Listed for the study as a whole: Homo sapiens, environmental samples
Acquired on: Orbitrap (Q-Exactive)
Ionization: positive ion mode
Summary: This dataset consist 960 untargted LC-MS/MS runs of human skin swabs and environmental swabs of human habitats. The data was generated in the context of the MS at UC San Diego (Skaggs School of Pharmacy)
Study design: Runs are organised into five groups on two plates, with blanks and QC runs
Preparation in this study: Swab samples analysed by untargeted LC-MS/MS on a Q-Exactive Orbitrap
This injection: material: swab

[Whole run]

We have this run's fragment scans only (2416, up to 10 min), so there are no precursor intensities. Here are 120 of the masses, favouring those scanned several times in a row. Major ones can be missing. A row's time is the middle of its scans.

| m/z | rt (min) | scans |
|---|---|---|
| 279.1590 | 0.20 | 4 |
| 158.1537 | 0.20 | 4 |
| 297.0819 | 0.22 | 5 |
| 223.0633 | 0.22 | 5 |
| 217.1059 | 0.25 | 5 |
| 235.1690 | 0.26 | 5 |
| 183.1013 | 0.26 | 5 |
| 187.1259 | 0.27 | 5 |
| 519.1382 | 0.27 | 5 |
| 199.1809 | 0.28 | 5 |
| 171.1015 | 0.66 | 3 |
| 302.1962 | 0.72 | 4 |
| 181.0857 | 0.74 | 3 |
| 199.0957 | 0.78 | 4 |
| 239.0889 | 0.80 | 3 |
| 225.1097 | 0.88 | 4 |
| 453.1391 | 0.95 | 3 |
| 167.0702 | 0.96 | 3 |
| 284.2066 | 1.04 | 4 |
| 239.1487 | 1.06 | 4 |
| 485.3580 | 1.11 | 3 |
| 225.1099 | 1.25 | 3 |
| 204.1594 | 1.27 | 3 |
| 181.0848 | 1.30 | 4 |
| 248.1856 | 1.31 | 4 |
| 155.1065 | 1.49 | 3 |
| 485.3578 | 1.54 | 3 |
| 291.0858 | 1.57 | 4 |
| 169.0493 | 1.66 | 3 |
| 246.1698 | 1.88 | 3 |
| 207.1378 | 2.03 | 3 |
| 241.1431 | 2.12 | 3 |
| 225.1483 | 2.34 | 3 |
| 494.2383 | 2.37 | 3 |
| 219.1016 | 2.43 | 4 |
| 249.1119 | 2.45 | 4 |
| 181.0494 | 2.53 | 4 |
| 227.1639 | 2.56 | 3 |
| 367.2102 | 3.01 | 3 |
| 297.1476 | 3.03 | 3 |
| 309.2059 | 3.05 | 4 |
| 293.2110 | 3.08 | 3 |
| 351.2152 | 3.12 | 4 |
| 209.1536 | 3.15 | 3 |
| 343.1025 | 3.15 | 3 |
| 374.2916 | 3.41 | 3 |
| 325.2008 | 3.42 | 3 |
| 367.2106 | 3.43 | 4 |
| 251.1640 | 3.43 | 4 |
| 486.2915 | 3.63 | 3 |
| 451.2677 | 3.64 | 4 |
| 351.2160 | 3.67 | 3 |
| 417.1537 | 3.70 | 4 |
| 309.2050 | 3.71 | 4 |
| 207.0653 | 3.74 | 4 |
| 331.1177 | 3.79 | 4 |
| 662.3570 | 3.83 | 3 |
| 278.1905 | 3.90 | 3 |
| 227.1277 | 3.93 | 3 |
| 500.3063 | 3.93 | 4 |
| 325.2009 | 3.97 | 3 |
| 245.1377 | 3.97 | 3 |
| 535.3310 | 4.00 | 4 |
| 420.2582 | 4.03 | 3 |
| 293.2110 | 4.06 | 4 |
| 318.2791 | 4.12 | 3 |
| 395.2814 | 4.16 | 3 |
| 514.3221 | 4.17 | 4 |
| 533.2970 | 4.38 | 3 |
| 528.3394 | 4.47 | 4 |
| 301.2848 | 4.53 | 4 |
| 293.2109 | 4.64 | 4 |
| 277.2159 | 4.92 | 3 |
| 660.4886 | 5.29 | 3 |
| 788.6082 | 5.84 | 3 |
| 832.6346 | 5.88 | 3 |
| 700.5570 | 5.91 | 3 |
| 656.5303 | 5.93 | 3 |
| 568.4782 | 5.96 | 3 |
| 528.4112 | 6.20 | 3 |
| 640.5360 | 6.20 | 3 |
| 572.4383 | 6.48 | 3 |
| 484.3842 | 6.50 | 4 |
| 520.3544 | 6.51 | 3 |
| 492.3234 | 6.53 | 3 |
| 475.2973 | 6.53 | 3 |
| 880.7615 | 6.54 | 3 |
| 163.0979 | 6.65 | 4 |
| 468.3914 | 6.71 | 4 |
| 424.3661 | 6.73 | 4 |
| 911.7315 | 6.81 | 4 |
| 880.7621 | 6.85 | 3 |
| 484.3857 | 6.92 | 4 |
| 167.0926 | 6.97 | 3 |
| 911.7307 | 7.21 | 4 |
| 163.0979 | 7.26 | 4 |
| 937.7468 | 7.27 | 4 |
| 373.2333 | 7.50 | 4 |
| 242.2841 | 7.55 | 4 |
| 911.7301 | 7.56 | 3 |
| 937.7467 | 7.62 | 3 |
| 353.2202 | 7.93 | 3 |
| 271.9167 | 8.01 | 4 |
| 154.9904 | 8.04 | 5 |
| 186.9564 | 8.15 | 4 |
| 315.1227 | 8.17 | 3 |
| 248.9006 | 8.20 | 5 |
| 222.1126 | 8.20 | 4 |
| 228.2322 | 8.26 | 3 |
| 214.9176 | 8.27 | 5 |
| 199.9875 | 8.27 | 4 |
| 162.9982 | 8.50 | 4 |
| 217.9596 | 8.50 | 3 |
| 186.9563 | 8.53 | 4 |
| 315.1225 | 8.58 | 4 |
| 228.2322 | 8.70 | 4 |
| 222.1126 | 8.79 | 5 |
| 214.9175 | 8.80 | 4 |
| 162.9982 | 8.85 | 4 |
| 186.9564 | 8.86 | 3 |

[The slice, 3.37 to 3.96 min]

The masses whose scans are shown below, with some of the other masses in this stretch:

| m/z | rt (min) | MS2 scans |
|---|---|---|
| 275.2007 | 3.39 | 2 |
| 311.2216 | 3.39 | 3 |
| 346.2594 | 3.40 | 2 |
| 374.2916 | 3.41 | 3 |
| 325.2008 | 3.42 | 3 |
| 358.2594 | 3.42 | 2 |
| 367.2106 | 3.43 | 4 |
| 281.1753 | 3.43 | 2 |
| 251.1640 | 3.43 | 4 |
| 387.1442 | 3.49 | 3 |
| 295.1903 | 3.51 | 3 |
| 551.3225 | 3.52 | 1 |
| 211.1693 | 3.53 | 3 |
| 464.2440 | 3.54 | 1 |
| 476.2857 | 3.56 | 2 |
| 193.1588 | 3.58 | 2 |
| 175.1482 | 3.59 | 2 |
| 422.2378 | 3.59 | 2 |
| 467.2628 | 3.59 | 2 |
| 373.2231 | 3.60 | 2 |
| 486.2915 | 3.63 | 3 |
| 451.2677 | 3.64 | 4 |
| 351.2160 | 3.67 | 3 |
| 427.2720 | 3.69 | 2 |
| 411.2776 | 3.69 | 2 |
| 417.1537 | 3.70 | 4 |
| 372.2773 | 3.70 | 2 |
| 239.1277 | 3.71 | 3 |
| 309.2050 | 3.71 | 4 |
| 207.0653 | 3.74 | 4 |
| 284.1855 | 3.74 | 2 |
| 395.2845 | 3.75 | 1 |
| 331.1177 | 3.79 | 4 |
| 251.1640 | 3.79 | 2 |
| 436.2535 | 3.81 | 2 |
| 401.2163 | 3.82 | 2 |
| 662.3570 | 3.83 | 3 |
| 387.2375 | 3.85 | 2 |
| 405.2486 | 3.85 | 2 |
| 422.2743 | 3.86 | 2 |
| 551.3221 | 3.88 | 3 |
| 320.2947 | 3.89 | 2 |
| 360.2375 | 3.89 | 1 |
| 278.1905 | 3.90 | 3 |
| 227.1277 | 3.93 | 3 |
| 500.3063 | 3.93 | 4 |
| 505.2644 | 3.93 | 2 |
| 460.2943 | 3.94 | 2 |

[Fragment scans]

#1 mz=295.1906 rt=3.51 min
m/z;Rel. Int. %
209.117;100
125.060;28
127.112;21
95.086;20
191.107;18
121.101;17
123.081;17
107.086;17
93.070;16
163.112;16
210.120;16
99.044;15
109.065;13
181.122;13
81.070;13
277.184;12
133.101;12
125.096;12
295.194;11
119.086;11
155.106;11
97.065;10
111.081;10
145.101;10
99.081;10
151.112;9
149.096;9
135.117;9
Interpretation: Likely formula C17H26O4 ([M+H]+, ion C17H27O4+). Estimated probability 0.89.
Annotated peaks:
  295.194 precursor
  209.117 C12H17O3+ (C5H10O lost)
  191.107 C12H15O2+
  181.122 C11H17O2+
  163.112 C11H15O+
  155.106 C9H15O2+
  151.112 C10H15O+
  149.096 C10H13O+
  145.101 C11H13+
  135.117 C10H15+
  133.101 C10H13+
  127.112 C8H15O+
  125.096 C8H13O+
  125.060 C7H9O2+
  123.081 C8H11O+
  121.101 C9H13+
  119.086 C9H11+
  111.081 C7H11O+
  109.065 C7H9O+
  107.086 C8H11+
  99.081 C6H11O+
  99.044 C5H7O2+
  97.065 C6H9O+
  95.086 C7H11+
  93.070 C7H9+
  81.070 C6H9+

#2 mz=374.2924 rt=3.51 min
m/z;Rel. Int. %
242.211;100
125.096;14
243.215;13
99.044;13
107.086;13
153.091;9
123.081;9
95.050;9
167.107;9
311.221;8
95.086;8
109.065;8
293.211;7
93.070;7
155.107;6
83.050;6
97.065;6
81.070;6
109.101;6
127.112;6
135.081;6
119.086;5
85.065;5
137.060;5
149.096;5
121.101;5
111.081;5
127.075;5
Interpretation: By mass alone: 155.107 C9H15O2+, 149.096 C10H13O+, 135.081 C9H11O+, 127.112 C8H15O+, 127.075 C7H11O2+, 125.096 C8H13O+, 123.081 C8H11O+, 121.101 C9H13+, 119.086 C9H11+, 111.081 C7H11O+, 109.101 C8H13+, 109.065 C7H9O+, 107.086 C8H11+, 99.044 C5H7O2+, 97.065 C6H9O+, 95.086 C7H11+, 95.050 C6H7O+, 93.070 C7H9+, 85.065 C5H9O+, 83.050 C5H7O+, 81.070 C6H9+.

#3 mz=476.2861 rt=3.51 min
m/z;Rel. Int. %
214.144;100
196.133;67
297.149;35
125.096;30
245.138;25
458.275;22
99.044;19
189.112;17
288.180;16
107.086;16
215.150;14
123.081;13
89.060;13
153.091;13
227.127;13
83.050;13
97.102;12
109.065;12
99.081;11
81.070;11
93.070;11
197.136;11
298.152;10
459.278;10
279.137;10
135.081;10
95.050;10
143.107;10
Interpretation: Likely formula C23H41NO9 ([M+H]+, ion C23H42NO9+). Estimated probability 0.79.
Structure candidates for C23H41NO9 [M+H]+, most likely first:
  O=C(O)CCCCCCCC(=O)OCC(O)COC(=O)CCCCCCCC(=O)NCCO (in silico) 14%
  something else 86%
Annotated peaks:
  458.275 C23H40NO8+ (H2O lost)
  288.180 C14H26NO5+
  245.138 C12H21O5+
  227.127 C12H19O4+
  214.144 C11H20NO3+
  196.133 C11H18NO2+
  189.112 C9H17O4+
  153.091 C9H13O2+
  143.107 C8H15O2+
  135.081 C9H11O+
  125.096 C8H13O+
  123.081 C8H11O+
  109.065 C7H9O+
  107.086 C8H11+
  99.081 C6H11O+
  99.044 C5H7O2+
  97.102 C7H13+
  95.050 C6H7O+
  93.070 C7H9+
  89.060 C4H9O2+
  83.050 C5H7O+
  81.070 C6H9+

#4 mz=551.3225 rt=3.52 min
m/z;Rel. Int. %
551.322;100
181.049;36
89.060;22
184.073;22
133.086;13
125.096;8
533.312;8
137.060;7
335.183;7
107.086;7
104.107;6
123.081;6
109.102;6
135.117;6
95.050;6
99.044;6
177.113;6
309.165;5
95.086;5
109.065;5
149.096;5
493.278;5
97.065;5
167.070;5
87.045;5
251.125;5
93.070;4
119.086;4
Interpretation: Losses from the precursor: H2O to 533.312. By mass alone: 149.096 C10H13O+, 135.117 C10H15+, 133.086 C6H13O3+, 125.096 C8H13O+, 123.081 C8H11O+, 119.086 C9H11+, 109.102 C8H13+, 109.065 C7H9O+, 107.086 C8H11+, 104.107 C5H14NO+, 99.044 C5H7O2+, 97.065 C6H9O+, 95.086 C7H11+, 95.050 C6H7O+, 93.070 C7H9+, 89.060 C4H9O2+, 87.045 C4H7O2+. Commonly read as 133.086 (polyethylene glycol unit), 104.107 (choline), 89.060 (polyethylene glycol unit), though other structures fit.

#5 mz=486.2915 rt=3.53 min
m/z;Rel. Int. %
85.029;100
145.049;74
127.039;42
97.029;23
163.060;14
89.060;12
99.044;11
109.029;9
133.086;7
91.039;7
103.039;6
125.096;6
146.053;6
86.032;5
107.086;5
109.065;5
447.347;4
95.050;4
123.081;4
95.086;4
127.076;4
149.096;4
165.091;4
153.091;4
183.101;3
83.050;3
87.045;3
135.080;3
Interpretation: Likely formula C21H40O11 ([M+NH4]+, ion C21H44NO11+). Estimated probability 0.82.
Annotated peaks:
  163.060 C6H11O5+
  145.049 C6H9O4+
  133.086 C6H13O3+
  127.039 C6H7O3+
  125.096 C8H13O+
  109.065 C7H9O+
  109.029 C6H5O2+
  107.086 C8H11+
  103.039 C4H7O3+
  99.044 C5H7O2+
  97.029 C5H5O2+
  91.039 C3H7O3+
  89.060 C4H9O2+
  85.029 C4H5O2+

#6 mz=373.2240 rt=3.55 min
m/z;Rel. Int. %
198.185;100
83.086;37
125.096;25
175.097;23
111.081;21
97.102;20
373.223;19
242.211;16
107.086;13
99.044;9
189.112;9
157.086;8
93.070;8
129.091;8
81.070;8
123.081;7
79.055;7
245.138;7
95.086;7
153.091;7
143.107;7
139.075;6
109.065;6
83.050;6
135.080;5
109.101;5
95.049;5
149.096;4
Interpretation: By mass alone: 143.107 C8H15O2+, 129.091 C7H13O2+, 125.096 C8H13O+, 123.081 C8H11O+, 111.081 C7H11O+, 109.065 C7H9O+, 107.086 C8H11+, 99.044 C5H7O2+, 97.102 C7H13+, 95.086 C7H11+, 93.070 C7H9+, 83.086 C6H11+, 83.050 C5H7O+, 81.070 C6H9+, 79.055 C6H7+.

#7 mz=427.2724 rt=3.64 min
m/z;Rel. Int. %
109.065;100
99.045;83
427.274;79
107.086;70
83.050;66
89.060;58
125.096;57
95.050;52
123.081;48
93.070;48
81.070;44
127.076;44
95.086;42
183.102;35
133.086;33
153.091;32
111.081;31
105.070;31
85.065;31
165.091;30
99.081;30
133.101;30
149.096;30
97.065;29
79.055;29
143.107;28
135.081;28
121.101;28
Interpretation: By mass alone: 149.096 C10H13O+, 143.107 C8H15O2+, 135.081 C9H11O+, 133.101 C10H13+, 133.086 C6H13O3+, 127.076 C7H11O2+, 125.096 C8H13O+, 123.081 C8H11O+, 121.101 C9H13+, 111.081 C7H11O+, 109.065 C7H9O+, 107.086 C8H11+, 105.070 C8H9+, 99.081 C6H11O+, 99.045 C5H7O2+, 97.065 C6H9O+, 95.086 C7H11+, 95.050 C6H7O+, 93.070 C7H9+, 89.060 C4H9O2+, 85.065 C5H9O+, 83.050 C5H7O+, 81.070 C6H9+, 79.055 C6H7+. Commonly read as 133.086 (polyethylene glycol unit), 89.060 (polyethylene glycol unit), though other structures fit.

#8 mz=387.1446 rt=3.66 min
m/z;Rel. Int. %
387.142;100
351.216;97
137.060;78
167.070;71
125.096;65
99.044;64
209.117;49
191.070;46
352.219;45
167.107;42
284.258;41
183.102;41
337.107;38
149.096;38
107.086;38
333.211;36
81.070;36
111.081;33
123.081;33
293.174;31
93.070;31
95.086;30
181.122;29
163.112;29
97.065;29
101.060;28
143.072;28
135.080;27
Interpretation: Ion formula probably C21H23O7+. Estimated probability 0.88.
Annotated peaks:
  387.142 precursor
  337.107 C20H17O5+
  209.117 C12H17O3+
  191.070 C11H11O3+
  183.102 C10H15O3+
  181.122 C11H17O2+
  167.107 C10H15O2+
  167.070 C9H11O3+
  163.112 C11H15O+
  149.096 C10H13O+
  137.060 C8H9O2+
  135.080 C9H11O+
  125.096 C8H13O+
  123.081 C8H11O+
  111.081 C7H11O+
  107.086 C8H11+
  101.060 C5H9O2+
  99.044 C5H7O2+
  97.065 C6H9O+
  95.086 C7H11+
  93.070 C7H9+
  81.070 C6H9+

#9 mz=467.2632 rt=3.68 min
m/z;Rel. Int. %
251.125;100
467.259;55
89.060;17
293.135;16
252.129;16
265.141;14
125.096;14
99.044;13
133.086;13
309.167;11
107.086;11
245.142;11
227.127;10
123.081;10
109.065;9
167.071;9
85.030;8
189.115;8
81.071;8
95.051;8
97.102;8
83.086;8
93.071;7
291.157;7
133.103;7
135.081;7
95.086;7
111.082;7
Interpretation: By mass alone: 167.071 C9H11O3+, 135.081 C9H11O+, 133.086 C6H13O3+, 125.096 C8H13O+, 123.081 C8H11O+, 109.065 C7H9O+, 107.086 C8H11+, 99.044 C5H7O2+, 97.102 C7H13+, 95.086 C7H11+, 89.060 C4H9O2+, 83.086 C6H11+, 81.071 C6H9+. Commonly read as 89.060 (polyethylene glycol unit), though other structures fit.

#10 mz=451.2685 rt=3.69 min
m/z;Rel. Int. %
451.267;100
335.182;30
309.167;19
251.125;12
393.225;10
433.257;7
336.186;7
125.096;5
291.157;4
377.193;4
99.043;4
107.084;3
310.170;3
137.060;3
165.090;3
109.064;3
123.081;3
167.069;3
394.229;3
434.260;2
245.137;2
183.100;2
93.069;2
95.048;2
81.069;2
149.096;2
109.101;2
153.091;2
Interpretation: By mass alone: 149.096 C10H13O+, 125.096 C8H13O+, 123.081 C8H11O+, 109.101 C8H13+.

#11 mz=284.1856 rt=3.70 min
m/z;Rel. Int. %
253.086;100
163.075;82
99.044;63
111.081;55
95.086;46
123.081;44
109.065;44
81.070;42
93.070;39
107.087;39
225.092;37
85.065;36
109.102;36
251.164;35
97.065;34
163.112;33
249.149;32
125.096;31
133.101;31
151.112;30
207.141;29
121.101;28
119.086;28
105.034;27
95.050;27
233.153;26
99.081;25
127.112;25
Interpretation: Likely formula C15H22O4 ([M+NH4]+, ion C15H26NO4+). Estimated probability 0.89.
Annotated peaks:
  249.149 C15H21O3+ (H2O + NH3 lost)
  163.112 C11H15O+
  151.112 C10H15O+
  133.101 C10H13+
  127.112 C8H15O+
  125.096 C8H13O+
  123.081 C8H11O+
  121.101 C9H13+
  119.086 C9H11+
  111.081 C7H11O+
  109.102 C8H13+
  109.065 C7H9O+
  105.034 C7H5O+
  99.081 C6H11O+
  99.044 C5H7O2+
  97.065 C6H9O+
  95.086 C7H11+
  95.050 C6H7O+
  93.070 C7H9+
  85.065 C5H9O+
  81.070 C6H9+

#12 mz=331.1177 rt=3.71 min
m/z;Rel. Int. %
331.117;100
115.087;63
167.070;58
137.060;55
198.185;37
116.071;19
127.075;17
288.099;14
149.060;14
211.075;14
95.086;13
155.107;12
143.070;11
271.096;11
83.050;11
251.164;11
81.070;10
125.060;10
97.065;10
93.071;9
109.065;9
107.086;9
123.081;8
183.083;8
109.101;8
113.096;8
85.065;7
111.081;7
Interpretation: Ion formula probably C18H19O6+. This scan alone may not settle the call. Estimated probability 0.89.
Annotated peaks:
  331.117 precursor
  288.099 C16H16O5+•
  271.096 C16H15O4+ (C2H4O2 lost)
  211.075 C14H11O2+
  167.070 C9H11O3+
  149.060 C9H9O2+
  143.070 C7H11O3+
  137.060 C8H9O2+
  127.075 C7H11O2+
  125.060 C7H9O2+
  123.081 C8H11O+
  113.096 C7H13O+
  111.081 C7H11O+
  109.101 C8H13+
  109.065 C7H9O+
  107.086 C8H11+
  97.065 C6H9O+
  95.086 C7H11+
  85.065 C5H9O+
  83.050 C5H7O+
  81.070 C6H9+

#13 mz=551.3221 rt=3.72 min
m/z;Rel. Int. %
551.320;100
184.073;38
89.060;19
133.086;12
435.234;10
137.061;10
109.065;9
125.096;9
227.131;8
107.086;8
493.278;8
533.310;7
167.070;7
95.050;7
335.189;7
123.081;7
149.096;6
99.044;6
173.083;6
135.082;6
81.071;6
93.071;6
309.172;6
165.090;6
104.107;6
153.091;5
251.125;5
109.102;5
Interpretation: By mass alone: 149.096 C10H13O+, 133.086 C6H13O3+, 125.096 C8H13O+, 123.081 C8H11O+, 109.102 C8H13+, 109.065 C7H9O+, 107.086 C8H11+, 104.107 C5H14NO+, 99.044 C5H7O2+, 95.050 C6H7O+, 89.060 C4H9O2+, 81.071 C6H9+. Commonly read as 133.086 (polyethylene glycol unit), 89.060 (polyethylene glycol unit), though other structures fit.

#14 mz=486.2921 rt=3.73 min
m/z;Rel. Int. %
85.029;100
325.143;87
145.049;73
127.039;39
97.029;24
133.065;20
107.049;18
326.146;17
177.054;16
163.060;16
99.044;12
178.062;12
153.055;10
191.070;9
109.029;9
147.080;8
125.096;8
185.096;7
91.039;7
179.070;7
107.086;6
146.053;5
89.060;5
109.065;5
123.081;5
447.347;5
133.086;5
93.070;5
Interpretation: Likely formula C21H40O11 ([M+NH4]+, ion C21H44NO11+). This scan alone may not settle the call. Estimated probability 0.71.
Annotated peaks:
  191.070 C11H11O3+
  185.096 C13H13O+
  179.070 C10H11O3+
  178.062 C10H10O3+•
  177.054 C10H9O3+
  163.060 C6H11O5+
  153.055 C8H9O3+
  147.080 C10H11O+
  145.049 C6H9O4+
  133.086 C6H13O3+
  133.065 C9H9O+
  127.039 C6H7O3+
  125.096 C8H13O+
  123.081 C8H11O+
  109.065 C7H9O+
  109.029 C6H5O2+
  107.086 C8H11+
  107.049 C7H7O+
  99.044 C5H7O2+
  97.029 C5H5O2+
  93.070 C7H9+
  91.039 C3H7O3+
  89.060 C4H9O2+
  85.029 C4H5O2+

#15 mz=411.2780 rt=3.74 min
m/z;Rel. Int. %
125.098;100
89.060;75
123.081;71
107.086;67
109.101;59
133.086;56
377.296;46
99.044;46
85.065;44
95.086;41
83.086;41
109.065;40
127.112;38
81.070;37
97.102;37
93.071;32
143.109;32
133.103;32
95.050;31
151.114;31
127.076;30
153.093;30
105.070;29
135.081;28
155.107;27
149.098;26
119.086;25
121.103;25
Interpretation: By mass alone: 155.107 C9H15O2+, 135.081 C9H11O+, 133.086 C6H13O3+, 127.112 C8H15O+, 127.076 C7H11O2+, 123.081 C8H11O+, 119.086 C9H11+, 109.101 C8H13+, 109.065 C7H9O+, 107.086 C8H11+, 105.070 C8H9+, 99.044 C5H7O2+, 97.102 C7H13+, 95.086 C7H11+, 95.050 C6H7O+, 89.060 C4H9O2+, 85.065 C5H9O+, 83.086 C6H11+, 81.070 C6H9+. Commonly read as 133.086 (polyethylene glycol unit), 89.060 (polyethylene glycol unit), though other structures fit.

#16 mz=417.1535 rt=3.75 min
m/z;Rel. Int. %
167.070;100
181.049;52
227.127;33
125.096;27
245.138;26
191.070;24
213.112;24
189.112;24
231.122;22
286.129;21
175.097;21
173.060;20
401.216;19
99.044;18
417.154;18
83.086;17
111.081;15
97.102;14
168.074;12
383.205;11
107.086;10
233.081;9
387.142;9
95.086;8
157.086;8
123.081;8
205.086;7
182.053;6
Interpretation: Likely formula C22H24O8 ([M+H]+, ion C22H25O8+). Estimated probability 0.76.
Structure candidates, most likely first:
  COc1cc(C2OCC3C(c4cc(OC)c5c(c4)OCO5)OCC23)cc(OC)c1O as [M+H]+ 7%
  COc1cc(C2OCC3C(c4cc(OC)c(O)c(OC)c4)OCC23)cc(C=O)c1O as [M+H]+ 4%
  Ciwujiatone, COc1cc(C(=O)C2COC(c3cc(OC)c(O)c(OC)c3)C2CO)cc(OC)c1O as [M+H-H2O]+ 4%
  1-Acetoxypinoresinol, COc1cc(C2OCC3(OC(C)=O)C(c4ccc(O)c(OC)c4)OCC23)ccc1O as [M+H]+ 4%
  something else 81%
Annotated peaks:
  417.154 precursor
  233.081 C13H13O4+
  231.122 C11H19O5+
  227.127 C12H19O4+
  213.112 C11H17O4+
  205.086 C12H13O3+
  191.070 C11H11O3+
  189.112 C9H17O4+
  181.049 C9H9O4+
  175.097 C8H15O4+
  173.060 C11H9O2+
  167.070 C9H11O3+
  157.086 C8H13O3+
  125.096 C8H13O+
  123.081 C8H11O+
  111.081 C7H11O+
  107.086 C8H11+
  99.044 C5H7O2+
  97.102 C7H13+
  95.086 C7H11+
  83.086 C6H11+

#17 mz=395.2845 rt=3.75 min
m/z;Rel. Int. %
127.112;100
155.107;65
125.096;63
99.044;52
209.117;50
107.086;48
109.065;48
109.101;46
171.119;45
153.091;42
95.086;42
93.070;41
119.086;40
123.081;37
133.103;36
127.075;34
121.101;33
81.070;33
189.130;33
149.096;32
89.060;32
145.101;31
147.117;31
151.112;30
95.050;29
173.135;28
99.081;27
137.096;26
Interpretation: By mass alone: 151.112 C10H15O+, 149.096 C10H13O+, 147.117 C11H15+, 145.101 C11H13+, 137.096 C9H13O+, 127.112 C8H15O+, 127.075 C7H11O2+, 125.096 C8H13O+, 123.081 C8H11O+, 121.101 C9H13+, 119.086 C9H11+, 109.101 C8H13+, 109.065 C7H9O+, 107.086 C8H11+, 99.081 C6H11O+, 99.044 C5H7O2+, 95.086 C7H11+, 95.050 C6H7O+, 93.070 C7H9+, 89.060 C4H9O2+, 81.070 C6H9+. Commonly read as 89.060 (polyethylene glycol unit), though other structures fit.

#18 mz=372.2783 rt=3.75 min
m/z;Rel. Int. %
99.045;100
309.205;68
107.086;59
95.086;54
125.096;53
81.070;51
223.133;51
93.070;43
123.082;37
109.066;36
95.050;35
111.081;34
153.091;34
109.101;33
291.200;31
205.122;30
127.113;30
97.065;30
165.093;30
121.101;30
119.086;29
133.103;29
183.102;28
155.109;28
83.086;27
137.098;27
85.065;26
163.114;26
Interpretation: By mass alone: 125.096 C8H13O+, 121.101 C9H13+, 119.086 C9H11+, 111.081 C7H11O+, 109.101 C8H13+, 107.086 C8H11+, 99.045 C5H7O2+, 97.065 C6H9O+, 95.086 C7H11+, 95.050 C6H7O+, 93.070 C7H9+, 85.065 C5H9O+, 83.086 C6H11+, 81.070 C6H9+.

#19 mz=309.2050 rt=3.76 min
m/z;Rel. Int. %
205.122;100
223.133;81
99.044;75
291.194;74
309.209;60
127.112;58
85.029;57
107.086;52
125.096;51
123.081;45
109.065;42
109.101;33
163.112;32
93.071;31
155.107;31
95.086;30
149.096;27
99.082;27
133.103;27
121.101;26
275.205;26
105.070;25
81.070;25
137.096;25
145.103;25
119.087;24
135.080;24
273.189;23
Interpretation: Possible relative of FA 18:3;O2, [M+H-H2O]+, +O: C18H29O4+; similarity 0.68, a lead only. Candidate ion formulas, none certain: C18H29O4+ 0.83. Assuming C18H29O4+: fragments: 223.133 C13H19O3+, 205.122 C13H17O2+, 163.112 C11H15O+, 155.107 C9H15O2+, 149.096 C10H13O+, 137.096 C9H13O+, 135.080 C9H11O+, 127.112 C8H15O+, 125.096 C8H13O+, 123.081 C8H11O+, 121.101 C9H13+, 109.101 C8H13+, 109.065 C7H9O+, 107.086 C8H11+, 105.070 C8H9+, 99.044 C5H7O2+, 95.086 C7H11+, 85.029 C4H5O2+, 81.070 C6H9+. Losses from the precursor: H2O to 291.194.

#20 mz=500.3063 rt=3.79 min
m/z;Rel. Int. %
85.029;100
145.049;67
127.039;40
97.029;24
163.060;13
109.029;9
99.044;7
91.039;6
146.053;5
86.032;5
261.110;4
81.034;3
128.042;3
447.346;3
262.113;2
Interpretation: Likely formula C22H42O11 ([M+NH4]+, ion C22H46NO11+). Estimated probability 0.99. Likely class: Fatty Acyls.
Structure candidates for C22H42O11 [M+NH4]+, most likely first:
  decyl beta-maltopyranoside, CCCCCCCCCCOC1OC(CO)C(OC2OC(CO)C(O)C(O)C2O)C(O)C1O 10%
  CCCCCCCCCCOC1OC(CO)C(O)C(O)C1OC1OC(CO)C(O)C(O)C1O 7%
  something else 83%
Annotated peaks:
  163.060 C6H11O5+
  145.049 C6H9O4+
  127.039 C6H7O3+
  109.029 C6H5O2+
  99.044 C5H7O2+
  97.029 C5H5O2+
  91.039 C3H7O3+
  85.029 C4H5O2+

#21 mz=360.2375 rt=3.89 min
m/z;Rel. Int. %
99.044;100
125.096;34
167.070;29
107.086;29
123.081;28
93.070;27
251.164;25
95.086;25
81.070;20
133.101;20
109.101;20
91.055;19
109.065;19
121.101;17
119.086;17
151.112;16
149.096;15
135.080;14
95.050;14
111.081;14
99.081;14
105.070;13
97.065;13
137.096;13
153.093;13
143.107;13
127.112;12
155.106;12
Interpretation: Likely formula C18H30O6 ([M+NH4]+, ion C18H34NO6+). Estimated probability 0.94.
Annotated peaks:
  251.164 C15H23O3+
  167.070 C9H11O3+
  155.106 C9H15O2+
  151.112 C10H15O+
  149.096 C10H13O+
  143.107 C8H15O2+
  137.096 C9H13O+
  135.080 C9H11O+
  133.101 C10H13+
  127.112 C8H15O+
  125.096 C8H13O+
  123.081 C8H11O+
  121.101 C9H13+
  119.086 C9H11+
  111.081 C7H11O+
  109.101 C8H13+
  109.065 C7H9O+
  107.086 C8H11+
  105.070 C8H9+
  99.081 C6H11O+
  99.044 C5H7O2+
  97.065 C6H9O+
  95.086 C7H11+
  95.050 C6H7O+
  93.070 C7H9+
  91.055 C7H7+
  81.070 C6H9+

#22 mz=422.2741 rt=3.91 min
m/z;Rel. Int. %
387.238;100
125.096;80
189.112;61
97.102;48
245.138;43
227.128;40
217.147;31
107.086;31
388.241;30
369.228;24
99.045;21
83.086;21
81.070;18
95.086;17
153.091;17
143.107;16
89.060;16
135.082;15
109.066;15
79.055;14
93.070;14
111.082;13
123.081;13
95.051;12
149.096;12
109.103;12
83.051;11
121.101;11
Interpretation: Composition C20H40NO8+; not identified further. Estimated probability 0.99.
Annotated peaks:
  387.238 C20H35O7+ (H2O + NH3 lost)
  369.228 C20H33O6+ (2 H2O + NH3 lost)
  245.138 C12H21O5+
  227.128 C12H19O4+
  217.147 C14H19NO+•
  189.112 C9H17O4+
  153.091 C9H13O2+
  149.096 C10H13O+
  143.107 C8H15O2+
  125.096 C8H13O+
  123.081 C8H11O+
  121.101 C9H13+
  107.086 C8H11+
  99.045 C5H7O2+
  97.102 C7H13+
  95.086 C7H11+
  93.070 C7H9+
  89.060 C4H9O2+
  83.086 C6H11+
  81.070 C6H9+
  79.055 C6H7+

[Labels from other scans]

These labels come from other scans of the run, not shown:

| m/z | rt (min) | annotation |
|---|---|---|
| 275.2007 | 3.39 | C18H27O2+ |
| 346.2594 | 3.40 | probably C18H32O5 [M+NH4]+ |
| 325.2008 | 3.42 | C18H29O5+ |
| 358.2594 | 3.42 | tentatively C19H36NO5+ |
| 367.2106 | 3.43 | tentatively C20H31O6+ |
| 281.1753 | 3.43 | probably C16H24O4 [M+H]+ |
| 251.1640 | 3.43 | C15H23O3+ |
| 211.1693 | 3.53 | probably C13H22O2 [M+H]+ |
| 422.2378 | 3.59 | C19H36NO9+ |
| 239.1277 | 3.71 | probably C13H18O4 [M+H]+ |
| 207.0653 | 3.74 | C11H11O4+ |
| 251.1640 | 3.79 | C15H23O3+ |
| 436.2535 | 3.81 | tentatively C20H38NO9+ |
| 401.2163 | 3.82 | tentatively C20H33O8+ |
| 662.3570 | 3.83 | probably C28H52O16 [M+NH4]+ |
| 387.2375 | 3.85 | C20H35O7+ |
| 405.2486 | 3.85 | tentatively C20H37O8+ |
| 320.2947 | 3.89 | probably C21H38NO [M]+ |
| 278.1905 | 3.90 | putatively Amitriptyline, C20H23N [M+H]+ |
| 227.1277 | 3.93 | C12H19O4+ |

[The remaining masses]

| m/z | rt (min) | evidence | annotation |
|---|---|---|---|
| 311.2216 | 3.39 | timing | probably [M+H-H2O]+ of the molecule that gives 346.2594 (C18H32O5) |
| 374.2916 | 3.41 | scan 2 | not assigned |
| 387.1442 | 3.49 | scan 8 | tentatively C21H23O7+ |
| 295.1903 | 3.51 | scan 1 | probably C17H26O4 [M+H]+ |
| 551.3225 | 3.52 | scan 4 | not assigned |
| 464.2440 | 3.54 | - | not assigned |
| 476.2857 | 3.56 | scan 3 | probably C23H41NO9 [M+H]+ |
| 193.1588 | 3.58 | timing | probably [M+H-H2O]+ of the molecule that gives 211.1693 (C13H22O2) |
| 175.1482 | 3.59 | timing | probably [M+H-2H2O]+ of the molecule that gives 211.1693 (C13H22O2) |
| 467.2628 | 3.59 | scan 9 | not assigned |
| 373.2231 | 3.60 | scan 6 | not assigned |
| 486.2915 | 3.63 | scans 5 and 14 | probably C21H40O11 [M+NH4]+ |
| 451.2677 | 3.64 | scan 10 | not assigned |
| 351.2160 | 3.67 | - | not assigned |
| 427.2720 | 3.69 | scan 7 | not assigned |
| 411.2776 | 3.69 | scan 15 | not assigned |
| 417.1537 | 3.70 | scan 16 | probably C22H24O8 [M+H]+ |
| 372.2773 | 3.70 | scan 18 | not assigned |
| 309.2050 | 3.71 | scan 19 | not assigned |
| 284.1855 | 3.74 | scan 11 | probably C15H22O4 [M+NH4]+ |
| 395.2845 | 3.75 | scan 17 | not assigned |
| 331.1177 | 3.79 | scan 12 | tentatively C18H19O6+ |
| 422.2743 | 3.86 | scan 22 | C20H40NO8+ |
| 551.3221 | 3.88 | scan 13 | not assigned |
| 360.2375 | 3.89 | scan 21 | probably C18H30O6 [M+NH4]+ |
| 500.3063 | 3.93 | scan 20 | probably C22H42O11 [M+NH4]+ |
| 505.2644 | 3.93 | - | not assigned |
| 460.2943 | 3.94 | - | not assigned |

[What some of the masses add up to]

- At 3.40 min, 2 masses probably come from one molecule, C18H32O5: 346.2594 [M+NH4]+ and 311.2216 [M+H-H2O]+.
- At 3.53 min, 3 masses probably come from one molecule, C13H22O2: 211.1693 [M+H]+, 193.1588 [M+H-H2O]+ and 175.1482 [M+H-2H2O]+.